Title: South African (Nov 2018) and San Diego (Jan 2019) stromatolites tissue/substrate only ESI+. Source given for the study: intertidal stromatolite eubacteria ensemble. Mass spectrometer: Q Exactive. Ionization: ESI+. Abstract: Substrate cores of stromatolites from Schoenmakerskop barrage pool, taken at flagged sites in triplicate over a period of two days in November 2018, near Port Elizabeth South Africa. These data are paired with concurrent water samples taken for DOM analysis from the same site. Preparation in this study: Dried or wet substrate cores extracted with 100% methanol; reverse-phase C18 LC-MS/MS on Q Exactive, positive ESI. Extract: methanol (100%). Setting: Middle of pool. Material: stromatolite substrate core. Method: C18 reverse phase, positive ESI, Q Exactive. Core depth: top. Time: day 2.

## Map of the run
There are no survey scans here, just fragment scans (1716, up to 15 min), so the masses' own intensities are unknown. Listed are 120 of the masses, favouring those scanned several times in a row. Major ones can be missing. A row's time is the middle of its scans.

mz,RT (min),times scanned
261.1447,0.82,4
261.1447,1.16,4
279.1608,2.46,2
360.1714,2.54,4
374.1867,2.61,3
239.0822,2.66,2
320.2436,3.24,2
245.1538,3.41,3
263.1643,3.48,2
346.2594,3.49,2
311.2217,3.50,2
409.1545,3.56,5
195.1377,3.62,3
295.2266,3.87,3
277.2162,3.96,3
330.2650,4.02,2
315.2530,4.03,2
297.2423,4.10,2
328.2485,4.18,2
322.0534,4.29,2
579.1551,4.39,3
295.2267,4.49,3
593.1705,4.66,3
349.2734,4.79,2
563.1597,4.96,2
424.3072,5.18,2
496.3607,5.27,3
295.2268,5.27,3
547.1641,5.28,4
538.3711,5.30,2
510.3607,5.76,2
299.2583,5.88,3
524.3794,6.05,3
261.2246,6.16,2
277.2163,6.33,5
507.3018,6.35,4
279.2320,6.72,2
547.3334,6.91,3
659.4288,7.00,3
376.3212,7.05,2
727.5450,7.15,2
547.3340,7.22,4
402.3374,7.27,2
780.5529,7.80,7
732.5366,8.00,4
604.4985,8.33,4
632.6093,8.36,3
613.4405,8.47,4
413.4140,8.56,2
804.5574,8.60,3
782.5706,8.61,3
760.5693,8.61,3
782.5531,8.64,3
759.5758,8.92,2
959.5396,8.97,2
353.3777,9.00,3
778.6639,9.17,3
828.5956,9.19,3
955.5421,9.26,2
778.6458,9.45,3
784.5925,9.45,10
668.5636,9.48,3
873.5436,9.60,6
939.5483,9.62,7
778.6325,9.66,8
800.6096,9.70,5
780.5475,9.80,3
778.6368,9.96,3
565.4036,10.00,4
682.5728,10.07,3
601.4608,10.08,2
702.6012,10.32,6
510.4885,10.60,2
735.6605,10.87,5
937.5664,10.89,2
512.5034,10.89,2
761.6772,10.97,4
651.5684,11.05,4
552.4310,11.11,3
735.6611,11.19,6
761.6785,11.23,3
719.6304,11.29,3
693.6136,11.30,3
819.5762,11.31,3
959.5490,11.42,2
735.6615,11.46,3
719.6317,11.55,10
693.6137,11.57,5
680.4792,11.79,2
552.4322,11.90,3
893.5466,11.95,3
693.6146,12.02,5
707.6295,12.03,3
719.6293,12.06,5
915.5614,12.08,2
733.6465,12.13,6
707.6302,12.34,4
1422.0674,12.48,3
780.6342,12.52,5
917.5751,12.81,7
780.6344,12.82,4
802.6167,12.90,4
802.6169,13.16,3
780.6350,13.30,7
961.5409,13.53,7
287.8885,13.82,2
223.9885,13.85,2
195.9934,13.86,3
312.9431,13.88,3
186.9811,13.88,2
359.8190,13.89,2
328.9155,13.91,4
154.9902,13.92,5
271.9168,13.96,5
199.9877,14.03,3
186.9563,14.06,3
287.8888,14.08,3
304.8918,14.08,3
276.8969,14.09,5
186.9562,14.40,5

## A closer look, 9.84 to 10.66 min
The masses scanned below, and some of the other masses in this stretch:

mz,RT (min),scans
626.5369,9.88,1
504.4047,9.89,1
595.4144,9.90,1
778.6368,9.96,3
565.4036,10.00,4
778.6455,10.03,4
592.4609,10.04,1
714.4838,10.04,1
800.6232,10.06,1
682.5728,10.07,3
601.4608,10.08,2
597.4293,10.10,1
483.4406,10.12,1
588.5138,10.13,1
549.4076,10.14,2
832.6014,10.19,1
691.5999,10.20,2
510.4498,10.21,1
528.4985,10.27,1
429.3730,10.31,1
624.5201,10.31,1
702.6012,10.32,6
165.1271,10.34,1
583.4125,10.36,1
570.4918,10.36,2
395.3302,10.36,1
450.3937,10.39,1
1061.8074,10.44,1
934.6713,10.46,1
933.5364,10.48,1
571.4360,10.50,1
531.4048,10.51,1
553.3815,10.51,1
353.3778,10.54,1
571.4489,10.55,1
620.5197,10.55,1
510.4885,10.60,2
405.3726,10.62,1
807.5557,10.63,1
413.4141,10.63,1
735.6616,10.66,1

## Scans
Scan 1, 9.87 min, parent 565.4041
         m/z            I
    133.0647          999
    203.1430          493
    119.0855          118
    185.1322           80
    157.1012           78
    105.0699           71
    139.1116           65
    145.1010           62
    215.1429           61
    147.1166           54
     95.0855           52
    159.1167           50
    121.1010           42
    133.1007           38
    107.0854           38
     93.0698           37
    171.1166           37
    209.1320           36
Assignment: Putatively Canthaxanthin (Euglenanone) (C40H52O2, [M+H]+): CC(C=CC=C(C)C=CC1=C(C)C(=O)CCC1(C)C)=CC=CC=C(C)C=CC=C(C)C=CC1=C(C)C(=O)CCC1(C)C.
Peak assignments: 93.0698 = C7H9+; 95.0855 = C7H11+; 105.0699 = C8H9+; 107.0854 = C8H11+; 119.0855 = C9H11+; 121.1010 = C9H13+; 133.0647 = C9H9O+; 133.1007 = C10H13+; 139.1116 = C9H15O+; 145.1010 = C11H13+; 147.1166 = C11H15+; 157.1012 = C12H13+; 159.1167 = C12H15+; 171.1166 = C13H15+; 185.1322 = C14H17+; 203.1430 = C14H19O+; 209.1320 = C16H17+; 215.1429 = C15H19O+

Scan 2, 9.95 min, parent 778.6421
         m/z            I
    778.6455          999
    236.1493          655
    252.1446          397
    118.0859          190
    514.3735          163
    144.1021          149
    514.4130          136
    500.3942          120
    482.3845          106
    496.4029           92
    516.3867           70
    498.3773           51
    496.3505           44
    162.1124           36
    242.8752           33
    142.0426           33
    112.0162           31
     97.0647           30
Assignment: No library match. Formula: undetermined. By mass alone: 162.1124 C7H16NO3+, 144.1021 C7H14NO2+, 118.0859 C5H12NO2+.

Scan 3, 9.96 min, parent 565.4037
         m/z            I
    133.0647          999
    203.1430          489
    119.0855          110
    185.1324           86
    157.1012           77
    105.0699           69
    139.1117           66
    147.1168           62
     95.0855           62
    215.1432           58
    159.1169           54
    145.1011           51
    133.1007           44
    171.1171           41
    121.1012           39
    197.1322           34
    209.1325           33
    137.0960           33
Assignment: C40H52O2, seen as [M+H]+. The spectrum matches Canthaxanthin (Euglenanone), CC(C=CC=C(C)C=CC1=C(C)C(=O)CCC1(C)C)=CC=CC=C(C)C=CC=C(C)C=CC1=C(C)C(=O)CCC1(C)C (MSI level 2).
Peak assignments: 95.0855 = C7H11+; 105.0699 = C8H9+; 119.0855 = C9H11+; 121.1012 = C9H13+; 133.0647 = C9H9O+; 133.1007 = C10H13+; 137.0960 = C9H13O+ (*C1=C(C)C(=O)CCC1(C)C); 139.1117 = C9H15O+ (*C1=C(C)C(=O)CCC1(C)C); 145.1011 = C11H13+; 147.1168 = C11H15+; 157.1012 = C12H13+; 159.1169 = C12H15+; 171.1171 = C13H15+; 185.1324 = C14H17+; 197.1322 = C15H17+; 203.1430 = C14H19O+ (*C=C(C)C=CC1=C(C)C(=O)CCC1(C)C); 209.1325 = C16H17+; 215.1432 = C15H19O+

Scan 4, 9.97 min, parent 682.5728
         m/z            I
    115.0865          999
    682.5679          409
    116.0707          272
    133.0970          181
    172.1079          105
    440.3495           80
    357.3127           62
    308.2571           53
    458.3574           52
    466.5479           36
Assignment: Ion C39H76N3O6+, likely [M+H]+ of C39H75N3O6; structure open.
Possible structures for C39H75N3O6 [M+H]+ (probability): CC(C)CCCCCCCCCCCC(=O)OC(CCCCCCCCCCCC(C)C)CC(=O)NCC(=O)NC(CCCN)C(=O)O (in silico), p=0.21; none of these, p=0.79
Peak assignments: 115.0865 = C5H11N2O+; 116.0707 = C5H10NO2+; 133.0970 = C5H13N2O2+; 172.1079 = C7H14N3O2+; 308.2571 = C19H34NO2+; 458.3574 = C24H48N3O5+; 682.5679 = C39H76N3O6+ precursor

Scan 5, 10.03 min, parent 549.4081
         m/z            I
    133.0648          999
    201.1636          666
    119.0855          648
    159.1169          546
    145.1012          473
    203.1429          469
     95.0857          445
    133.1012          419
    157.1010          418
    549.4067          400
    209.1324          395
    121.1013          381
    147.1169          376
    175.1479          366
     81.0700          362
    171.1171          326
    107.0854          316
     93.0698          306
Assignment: Ion formula probably C40H53O+.
Peak assignments: 81.0700 = C6H9+; 93.0698 = C7H9+; 95.0857 = C7H11+; 107.0854 = C8H11+; 119.0855 = C9H11+; 121.1013 = C9H13+; 133.0648 = C9H9O+; 133.1012 = C10H13+; 145.1012 = C11H13+; 147.1169 = C11H15+; 157.1010 = C12H13+; 159.1169 = C12H15+; 171.1171 = C13H15+; 175.1479 = C13H19+; 201.1636 = C15H21+; 203.1429 = C14H19O+; 209.1324 = C16H17+; 549.4067 = C40H53O+ precursor

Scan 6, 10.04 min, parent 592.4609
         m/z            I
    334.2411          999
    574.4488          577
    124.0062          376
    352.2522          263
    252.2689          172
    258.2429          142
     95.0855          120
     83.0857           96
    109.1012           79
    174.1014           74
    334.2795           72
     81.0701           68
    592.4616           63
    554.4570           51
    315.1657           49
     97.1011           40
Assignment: Tentatively CC(C)CCCCCCCCCCCC(O)C(CS(=O)(=O)O)NC(=O)C(O)CCCCCCCCCCC(C)C or a related isomer (C32H65NO6S, [M+H]+).
Possible structures for C32H65NO6S [M+H]+ (probability): CC(C)CCCCCCCCCCCC(O)C(CS(=O)(=O)O)NC(=O)C(O)CCCCCCCCCCC(C)C, p=0.40; CCCCCCCCCCCCCCC(O)C(CS(=O)(=O)O)NC(=O)C(O)CCCCCCCCCCCCC, p=0.10; none of these, p=0.50
Peak assignments: 81.0701 = C6H9+; 83.0857 = C6H11+; 95.0855 = C7H11+; 97.1011 = C7H13+; 109.1012 = C8H13+; 124.0062 = C2H6NO3S+; 252.2689 = C17H34N+; 258.2429 = C15H32NO2+; 334.2411 = C17H36NO3S+; 352.2522 = C17H38NO4S+; 574.4488 = C32H64NO5S+ loss of H2O; 592.4616 = C32H66NO6S+ precursor

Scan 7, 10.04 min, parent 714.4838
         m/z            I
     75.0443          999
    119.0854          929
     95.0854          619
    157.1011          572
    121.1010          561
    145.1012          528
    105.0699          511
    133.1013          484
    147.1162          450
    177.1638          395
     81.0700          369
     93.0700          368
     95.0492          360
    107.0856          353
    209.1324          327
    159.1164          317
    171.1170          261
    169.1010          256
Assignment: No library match. Formula candidates: C42H69NO6P+, score 0.15. By mass alone: 171.1170 C13H15+, 169.1010 C13H13+, 159.1164 C12H15+, 157.1011 C12H13+, 147.1162 C11H15+, 145.1012 C11H13+, 133.1013 C10H13+, 121.1010 C9H13+, 119.0854 C9H11+, 107.0856 C8H11+, 105.0699 C8H9+, 95.0854 C7H11+, 95.0492 C6H7O+, 93.0700 C7H9+, 81.0700 C6H9+, 75.0443 C3H7O2+.

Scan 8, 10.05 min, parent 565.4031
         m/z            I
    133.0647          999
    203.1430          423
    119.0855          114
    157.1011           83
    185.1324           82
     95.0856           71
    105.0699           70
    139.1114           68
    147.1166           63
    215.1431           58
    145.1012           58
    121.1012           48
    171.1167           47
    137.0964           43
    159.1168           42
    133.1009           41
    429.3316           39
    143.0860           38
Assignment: Level 2: Canthaxanthin (Euglenanone) | C40H52O2 | [M+H]+ | CC1=C(C=CC(C)=CC=CC(C)=CC=CC=C(C)C=CC=C(C)C=CC2=C(C)C(=O)CCC2(C)C)C(C)(C)CCC1=O.
Peak assignments: 95.0856 = C7H11+; 105.0699 = C8H9+; 119.0855 = C9H11+; 121.1012 = C9H13+; 133.0647 = C9H9O+; 133.1009 = C10H13+; 137.0964 = C9H13O+ (*C1=C(C)C(=O)CCC1(C)C); 139.1114 = C9H15O+ (*C1=C(C)C(=O)CCC1(C)C); 143.0860 = C11H11+; 145.1012 = C11H13+; 147.1166 = C11H15+; 157.1011 = C12H13+; 159.1168 = C12H15+; 171.1167 = C13H15+; 185.1324 = C14H17+; 203.1430 = C14H19O+ (*C=C(C)C=CC1=C(C)C(=O)CCC1(C)C); 215.1431 = C15H19O+

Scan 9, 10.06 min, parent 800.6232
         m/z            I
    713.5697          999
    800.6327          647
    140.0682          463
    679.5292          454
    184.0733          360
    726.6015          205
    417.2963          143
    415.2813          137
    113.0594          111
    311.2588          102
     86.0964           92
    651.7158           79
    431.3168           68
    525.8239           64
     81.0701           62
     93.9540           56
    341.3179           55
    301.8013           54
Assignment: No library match. Formula: undetermined. By mass alone: 113.0594 C6H9O2+, 86.0964 C5H12N+, 81.0701 C6H9+.

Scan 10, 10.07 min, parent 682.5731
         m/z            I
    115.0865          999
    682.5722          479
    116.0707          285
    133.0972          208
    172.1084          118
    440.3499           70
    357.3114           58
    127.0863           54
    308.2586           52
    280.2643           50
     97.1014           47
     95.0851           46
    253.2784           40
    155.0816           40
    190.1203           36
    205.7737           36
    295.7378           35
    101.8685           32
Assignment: Ion C39H76N3O6+, likely [M+H]+ of C39H75N3O6; structure open.
Possible structures for C39H75N3O6 [M+H]+ (probability): CC(C)CCCCCCCCCCCC(=O)OC(CCCCCCCCCCCC(C)C)CC(=O)NCC(=O)NC(CCCN)C(=O)O (in silico), p=0.21; none of these, p=0.79
Peak assignments: 95.0851 = C7H11+; 97.1014 = C7H13+; 115.0865 = C5H11N2O+; 116.0707 = C5H10NO2+; 127.0863 = C6H11N2O+; 133.0972 = C5H13N2O2+; 172.1084 = C7H14N3O2+; 280.2643 = C18H34NO+; 308.2586 = C19H34NO2+; 357.3114 = C20H41N2O3+; 682.5722 = C39H76N3O6+ precursor

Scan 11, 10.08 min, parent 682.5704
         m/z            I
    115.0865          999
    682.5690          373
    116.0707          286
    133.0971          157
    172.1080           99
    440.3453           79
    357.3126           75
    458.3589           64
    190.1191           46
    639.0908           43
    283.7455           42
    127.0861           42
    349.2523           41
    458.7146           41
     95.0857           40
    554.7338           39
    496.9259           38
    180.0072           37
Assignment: Ion C39H76N3O6+, likely [M+H]+ of C39H75N3O6; structure open.
Possible structures for C39H75N3O6 [M+H]+ (probability): CC(C)CCCCCCCCCCCC(=O)OC(CCCCCCCCCCCC(C)C)CC(=O)NCC(=O)NC(CCCN)C(=O)O (in silico), p=0.21; none of these, p=0.79
Peak assignments: 95.0857 = C7H11+; 115.0865 = C5H11N2O+; 116.0707 = C5H10NO2+; 127.0861 = C6H11N2O+; 133.0971 = C5H13N2O2+; 172.1080 = C7H14N3O2+; 190.1191 = C7H16N3O3+; 349.2523 = C25H33O+; 357.3126 = C20H41N2O3+; 458.3589 = C24H48N3O5+; 682.5690 = C39H76N3O6+ precursor

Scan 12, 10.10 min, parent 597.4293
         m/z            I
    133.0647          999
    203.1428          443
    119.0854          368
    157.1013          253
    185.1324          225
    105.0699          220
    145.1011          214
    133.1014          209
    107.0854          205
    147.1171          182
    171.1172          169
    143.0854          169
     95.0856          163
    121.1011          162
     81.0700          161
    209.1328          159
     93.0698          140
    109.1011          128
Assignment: Level 3: related to the [M+H]+ ion of Zeaxanthin, CC(C=CC=C(C)C=CC1=C(C)CC(O)CC1(C)C)=CC=CC=C(C)C=CC=C(C)C=CC1=C(C)CC(O)CC1(C)C, with +CO (+27.9949 Da). Formula C41H56O3, [M+H]+. The formula is firmer than the structure.
Peak assignments: 93.0698 = C7H9+; 95.0856 = C7H11+; 105.0699 = C8H9+; 107.0854 = C8H11+; 109.1011 = C8H13+; 119.0854 = C9H11+; 121.1011 = C9H13+; 133.0647 = C9H9O+; 133.1014 = C10H13+; 143.0854 = C11H11+; 145.1011 = C11H13+; 147.1171 = C11H15+; 157.1013 = C12H13+; 171.1172 = C13H15+; 185.1324 = C14H17+; 203.1428 = C14H19O+; 209.1328 = C16H17+

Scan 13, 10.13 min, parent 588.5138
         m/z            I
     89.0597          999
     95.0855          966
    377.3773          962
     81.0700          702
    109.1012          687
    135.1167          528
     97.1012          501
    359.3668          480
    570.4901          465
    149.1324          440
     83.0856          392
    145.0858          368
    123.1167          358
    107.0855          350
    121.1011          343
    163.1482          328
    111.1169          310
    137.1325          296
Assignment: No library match. Formula: undetermined. By mass alone: 163.1482 C12H19+, 149.1324 C11H17+, 145.0858 C7H13O3+, 137.1325 C10H17+, 135.1167 C10H15+, 123.1167 C9H15+, 121.1011 C9H13+, 111.1169 C8H15+, 109.1012 C8H13+, 107.0855 C8H11+, 97.1012 C7H13+, 95.0855 C7H11+, 89.0597 C4H9O2+, 83.0856 C6H11+, 81.0700 C6H9+.

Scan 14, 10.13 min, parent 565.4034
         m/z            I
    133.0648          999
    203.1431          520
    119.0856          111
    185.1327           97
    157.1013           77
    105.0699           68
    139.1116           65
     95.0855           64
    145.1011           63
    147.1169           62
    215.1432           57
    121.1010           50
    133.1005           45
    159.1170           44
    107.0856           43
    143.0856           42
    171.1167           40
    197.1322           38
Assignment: [M+H]+, C40H52O2, CC(C=CC=C(C)C=CC1=C(C)C(=O)CCC1(C)C)=CC=CC=C(C)C=CC=C(C)C=CC1=C(C)C(=O)CCC1(C)C, Canthaxanthin (Euglenanone) [level 2] A positional isomer or stereoisomer could give the same spectrum.
Peak assignments: 95.0855 = C7H11+; 105.0699 = C8H9+; 107.0856 = C8H11+; 119.0856 = C9H11+; 121.1010 = C9H13+; 133.0648 = C9H9O+; 133.1005 = C10H13+; 139.1116 = C9H15O+; 143.0856 = C11H11+; 145.1011 = C11H13+; 147.1169 = C11H15+; 157.1013 = C12H13+; 159.1170 = C12H15+; 171.1167 = C13H15+; 185.1327 = C14H17+; 197.1322 = C15H17+; 203.1431 = C14H19O+; 215.1432 = C15H19O+

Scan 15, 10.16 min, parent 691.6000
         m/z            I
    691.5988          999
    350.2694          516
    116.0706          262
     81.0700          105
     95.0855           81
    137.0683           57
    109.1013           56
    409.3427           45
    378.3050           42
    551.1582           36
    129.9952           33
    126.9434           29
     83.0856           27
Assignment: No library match. Formula candidates: C42H79N2O5+, score 0.18. By mass alone: 116.0706 C5H10NO2+, 109.1013 C8H13+, 95.0855 C7H11+, 83.0856 C6H11+, 81.0700 C6H9+.

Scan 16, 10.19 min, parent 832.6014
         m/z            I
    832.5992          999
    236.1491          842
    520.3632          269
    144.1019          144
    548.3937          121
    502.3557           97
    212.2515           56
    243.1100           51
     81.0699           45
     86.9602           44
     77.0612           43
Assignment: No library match. Formula: undetermined. By mass alone: 144.1019 C7H14NO2+, 81.0699 C6H9+.

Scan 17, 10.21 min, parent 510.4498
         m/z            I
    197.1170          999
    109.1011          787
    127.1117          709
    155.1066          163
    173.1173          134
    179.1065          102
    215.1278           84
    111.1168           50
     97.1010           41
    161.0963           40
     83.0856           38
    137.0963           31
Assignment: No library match. Formula candidates: C31H60NO4+, score 0.45. By mass alone: 173.1173 C9H17O3+, 155.1066 C9H15O2+, 127.1117 C8H15O+, 111.1168 C8H15+, 109.1011 C8H13+.

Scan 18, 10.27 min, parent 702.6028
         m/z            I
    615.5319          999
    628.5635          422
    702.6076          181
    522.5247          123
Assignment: The ion is best explained as C44H80NO5+.
Peak assignments: 522.5247 = C34H68NO2+; 615.5319 = C40H71O4+ loss of C4H9NO; 628.5635 = C41H74NO3+ loss of C3H6O2; 702.6076 = C44H80NO5+ precursor

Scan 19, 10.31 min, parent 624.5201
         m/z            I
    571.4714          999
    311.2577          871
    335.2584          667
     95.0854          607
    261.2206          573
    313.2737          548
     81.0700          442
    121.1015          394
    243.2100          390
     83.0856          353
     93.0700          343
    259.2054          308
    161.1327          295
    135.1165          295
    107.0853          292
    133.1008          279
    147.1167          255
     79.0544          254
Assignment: Ion formula probably C37H70NO6+.
Peak assignments: 79.0544 = C6H7+; 81.0700 = C6H9+; 83.0856 = C6H11+; 93.0700 = C7H9+; 95.0854 = C7H11+; 107.0853 = C8H11+; 121.1015 = C9H13+; 133.1008 = C10H13+; 135.1165 = C10H15+; 147.1167 = C11H15+; 161.1327 = C12H17+; 243.2100 = C18H27+; 259.2054 = C18H27O+; 261.2206 = C18H29O+; 311.2577 = C19H35O3+; 313.2737 = C19H37O3+; 335.2584 = C21H35O3+; 571.4714 = C37H63O4+ loss of 2 H2O + NH3

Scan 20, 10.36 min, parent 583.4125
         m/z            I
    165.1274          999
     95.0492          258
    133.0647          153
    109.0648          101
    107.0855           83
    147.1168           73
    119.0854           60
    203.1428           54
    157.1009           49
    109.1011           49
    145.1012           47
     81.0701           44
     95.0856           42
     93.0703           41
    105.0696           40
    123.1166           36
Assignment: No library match. Formula candidates: C33H60O6P+, score 0.59; C40H55O3+, score 0.22. The first would be C33H59O6P as [M+H]+. If C33H60O6P+: fragment formulas: 203.1428 C14H19O+, 165.1274 C11H17O+, 157.1009 C12H13+, 147.1168 C11H15+, 145.1012 C11H13+, 133.0647 C9H9O+, 119.0854 C9H11+, 109.1011 C8H13+, 109.0648 C7H9O+, 107.0855 C8H11+, 105.0696 C8H9+, 95.0856 C7H11+, 95.0492 C6H7O+, 93.0703 C7H9+, 81.0701 C6H9+.

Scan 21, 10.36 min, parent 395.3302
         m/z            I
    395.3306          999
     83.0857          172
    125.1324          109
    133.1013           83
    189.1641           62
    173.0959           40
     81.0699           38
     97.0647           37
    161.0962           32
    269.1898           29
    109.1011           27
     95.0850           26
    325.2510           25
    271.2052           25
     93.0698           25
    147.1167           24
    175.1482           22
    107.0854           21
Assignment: Ion C28H43O+, likely [M+H]+ of C28H42O; structure open. Class: Steroids and steroid derivatives.
Possible structures for C28H42O [M+H]+ (probability): CC(C)C(C)C=CC(C)C1CCC2C3C=CC4=CC(=O)CCC4(C)C3CCC12C, p=0.23; CC(C)C(C)C=CC(C)C1CCCC23C=CC4=CC(=O)CCC4(C)C2CCC13C, p=0.06; none of these, p=0.71
Peak assignments: 81.0699 = C6H9+; 83.0857 = C6H11+; 93.0698 = C7H9+; 95.0850 = C7H11+; 97.0647 = C6H9O+; 107.0854 = C8H11+; 109.1011 = C8H13+; 125.1324 = C9H17+; 133.1013 = C10H13+; 147.1167 = C11H15+; 161.0962 = C11H13O+; 173.0959 = C12H13O+; 175.1482 = C13H19+; 189.1641 = C14H21+; 269.1898 = C19H25O+; 271.2052 = C19H27O+; 395.3306 = C28H43O+ precursor

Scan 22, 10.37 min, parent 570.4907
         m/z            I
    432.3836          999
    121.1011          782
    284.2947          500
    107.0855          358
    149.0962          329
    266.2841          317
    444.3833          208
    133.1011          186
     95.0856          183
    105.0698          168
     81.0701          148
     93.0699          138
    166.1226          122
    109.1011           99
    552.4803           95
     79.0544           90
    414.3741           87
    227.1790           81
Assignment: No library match. Formula candidates: C34H68NO3S+, score 0.12. By mass alone: 166.1226 C10H16NO+, 149.0962 C10H13O+, 133.1011 C10H13+, 121.1011 C9H13+, 109.1011 C8H13+, 107.0855 C8H11+, 105.0698 C8H9+, 95.0856 C7H11+, 93.0699 C7H9+, 81.0701 C6H9+, 79.0544 C6H7+.

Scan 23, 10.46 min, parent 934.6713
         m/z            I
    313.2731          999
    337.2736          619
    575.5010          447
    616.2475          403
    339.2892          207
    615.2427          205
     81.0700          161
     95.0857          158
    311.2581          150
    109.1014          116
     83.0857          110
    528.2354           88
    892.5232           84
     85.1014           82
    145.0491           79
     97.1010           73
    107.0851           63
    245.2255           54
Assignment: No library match. Formula: undetermined. By mass alone: 109.1014 C8H13+, 107.0851 C8H11+, 97.1010 C7H13+, 95.0857 C7H11+, 85.1014 C6H13+, 83.0857 C6H11+, 81.0700 C6H9+.

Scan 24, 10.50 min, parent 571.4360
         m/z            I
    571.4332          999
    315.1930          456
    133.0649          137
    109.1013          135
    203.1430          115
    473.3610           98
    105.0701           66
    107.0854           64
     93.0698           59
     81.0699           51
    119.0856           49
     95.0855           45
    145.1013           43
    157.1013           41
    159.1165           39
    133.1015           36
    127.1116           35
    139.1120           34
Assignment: Ion formula probably C36H59O5+.
Peak assignments: 81.0699 = C6H9+; 93.0698 = C7H9+; 95.0855 = C7H11+; 105.0701 = C8H9+; 107.0854 = C8H11+; 109.1013 = C8H13+; 119.0856 = C9H11+; 127.1116 = C8H15O+; 133.0649 = C9H9O+; 133.1015 = C10H13+; 139.1120 = C9H15O+; 145.1013 = C11H13+; 157.1013 = C12H13+; 159.1165 = C12H15+; 203.1430 = C14H19O+; 473.3610 = C30H49O4+ loss of C6H10O; 571.4332 = C36H59O5+ precursor

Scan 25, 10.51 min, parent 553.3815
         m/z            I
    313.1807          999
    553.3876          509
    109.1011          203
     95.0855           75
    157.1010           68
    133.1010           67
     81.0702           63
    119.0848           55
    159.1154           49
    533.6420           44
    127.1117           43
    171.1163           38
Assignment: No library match. Formula: undetermined. By mass alone: 157.1010 C12H13+, 133.1010 C10H13+, 109.1011 C8H13+, 95.0855 C7H11+, 81.0702 C6H9+.

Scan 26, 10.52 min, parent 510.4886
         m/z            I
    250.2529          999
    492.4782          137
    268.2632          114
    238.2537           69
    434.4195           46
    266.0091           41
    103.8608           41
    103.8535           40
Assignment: Ion C32H64NO3+, likely [M+H]+ of C32H63NO3; structure open.
Peak assignments: 238.2537 = C16H32N+; 250.2529 = C17H32N+; 268.2632 = C17H34NO+; 492.4782 = C32H62NO2+ loss of H2O

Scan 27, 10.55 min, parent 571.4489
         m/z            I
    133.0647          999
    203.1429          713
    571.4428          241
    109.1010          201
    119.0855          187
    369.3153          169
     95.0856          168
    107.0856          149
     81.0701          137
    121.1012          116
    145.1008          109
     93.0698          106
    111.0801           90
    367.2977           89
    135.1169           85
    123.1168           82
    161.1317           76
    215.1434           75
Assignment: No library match. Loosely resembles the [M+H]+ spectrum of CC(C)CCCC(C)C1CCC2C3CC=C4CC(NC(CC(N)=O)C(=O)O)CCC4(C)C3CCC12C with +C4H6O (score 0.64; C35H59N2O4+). Formula candidates: C40H59O2+, score 0.18; C35H59N2O4+, score 0.13. By mass alone: 161.1317 C12H17+, 145.1008 C11H13+, 135.1169 C10H15+, 123.1168 C9H15+, 121.1012 C9H13+, 119.0855 C9H11+, 109.1010 C8H13+, 107.0856 C8H11+, 95.0856 C7H11+, 93.0698 C7H9+, 81.0701 C6H9+.

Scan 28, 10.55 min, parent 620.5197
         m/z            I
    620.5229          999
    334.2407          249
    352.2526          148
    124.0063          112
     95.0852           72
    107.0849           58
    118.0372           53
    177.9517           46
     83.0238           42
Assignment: Ion formula probably C36H71NNaO5+. Another ion of the same compound would help confirm this.

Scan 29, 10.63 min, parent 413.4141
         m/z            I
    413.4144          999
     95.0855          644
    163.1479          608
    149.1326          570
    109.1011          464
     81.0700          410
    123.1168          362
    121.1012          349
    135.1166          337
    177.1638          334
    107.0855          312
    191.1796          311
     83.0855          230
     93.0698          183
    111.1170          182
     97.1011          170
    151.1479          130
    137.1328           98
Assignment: The ion is C30H53+.
Peak assignments: 81.0700 = C6H9+; 83.0855 = C6H11+; 93.0698 = C7H9+; 95.0855 = C7H11+; 97.1011 = C7H13+; 107.0855 = C8H11+; 109.1011 = C8H13+; 111.1170 = C8H15+; 121.1012 = C9H13+; 123.1168 = C9H15+; 135.1166 = C10H15+; 137.1328 = C10H17+; 149.1326 = C11H17+; 151.1479 = C11H19+; 163.1479 = C12H19+; 177.1638 = C13H21+; 191.1796 = C14H23+; 413.4144 = C30H53+ precursor

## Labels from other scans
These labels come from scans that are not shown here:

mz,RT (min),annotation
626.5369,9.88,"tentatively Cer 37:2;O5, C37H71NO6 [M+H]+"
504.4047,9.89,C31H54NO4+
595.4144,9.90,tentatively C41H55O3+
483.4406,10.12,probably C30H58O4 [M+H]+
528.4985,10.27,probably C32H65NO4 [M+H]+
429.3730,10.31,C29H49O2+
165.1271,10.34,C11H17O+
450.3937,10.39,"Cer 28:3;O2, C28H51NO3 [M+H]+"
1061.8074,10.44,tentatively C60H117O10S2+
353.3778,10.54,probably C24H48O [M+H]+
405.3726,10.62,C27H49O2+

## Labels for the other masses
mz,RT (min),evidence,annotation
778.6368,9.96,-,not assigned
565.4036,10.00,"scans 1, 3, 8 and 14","putatively Canthaxanthin (Euglenanone), C40H52O2 [M+H]+"
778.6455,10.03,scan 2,not assigned
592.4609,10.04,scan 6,"tentatively CC(C)CCCCCCCCCCCC(O)C(CS(=O)(=O)O)NC(=O)C(O)CCCCCCCCCCC(C)C or an isomer, C32H65NO6S [M+H]+"
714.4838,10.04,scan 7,not assigned
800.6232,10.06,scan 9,not assigned
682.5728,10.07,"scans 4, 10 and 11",probably C39H75N3O6 [M+H]+
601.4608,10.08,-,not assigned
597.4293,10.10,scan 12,probably C41H56O3 [M+H]+
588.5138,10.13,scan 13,not assigned
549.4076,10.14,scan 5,tentatively C40H53O+
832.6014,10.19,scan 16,not assigned
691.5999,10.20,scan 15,not assigned
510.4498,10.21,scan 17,not assigned
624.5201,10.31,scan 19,tentatively C37H70NO6+
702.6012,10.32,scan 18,C44H80NO5+
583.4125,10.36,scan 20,not assigned
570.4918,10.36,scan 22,not assigned
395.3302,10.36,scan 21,probably C28H42O [M+H]+
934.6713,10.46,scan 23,not assigned
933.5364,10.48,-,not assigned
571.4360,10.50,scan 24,tentatively C36H59O5+
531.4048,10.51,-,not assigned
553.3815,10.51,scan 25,not assigned
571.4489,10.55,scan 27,not assigned
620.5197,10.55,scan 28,tentatively C36H71NNaO5+
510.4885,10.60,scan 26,probably C32H63NO3 [M+H]+
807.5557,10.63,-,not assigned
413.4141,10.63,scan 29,C30H53+
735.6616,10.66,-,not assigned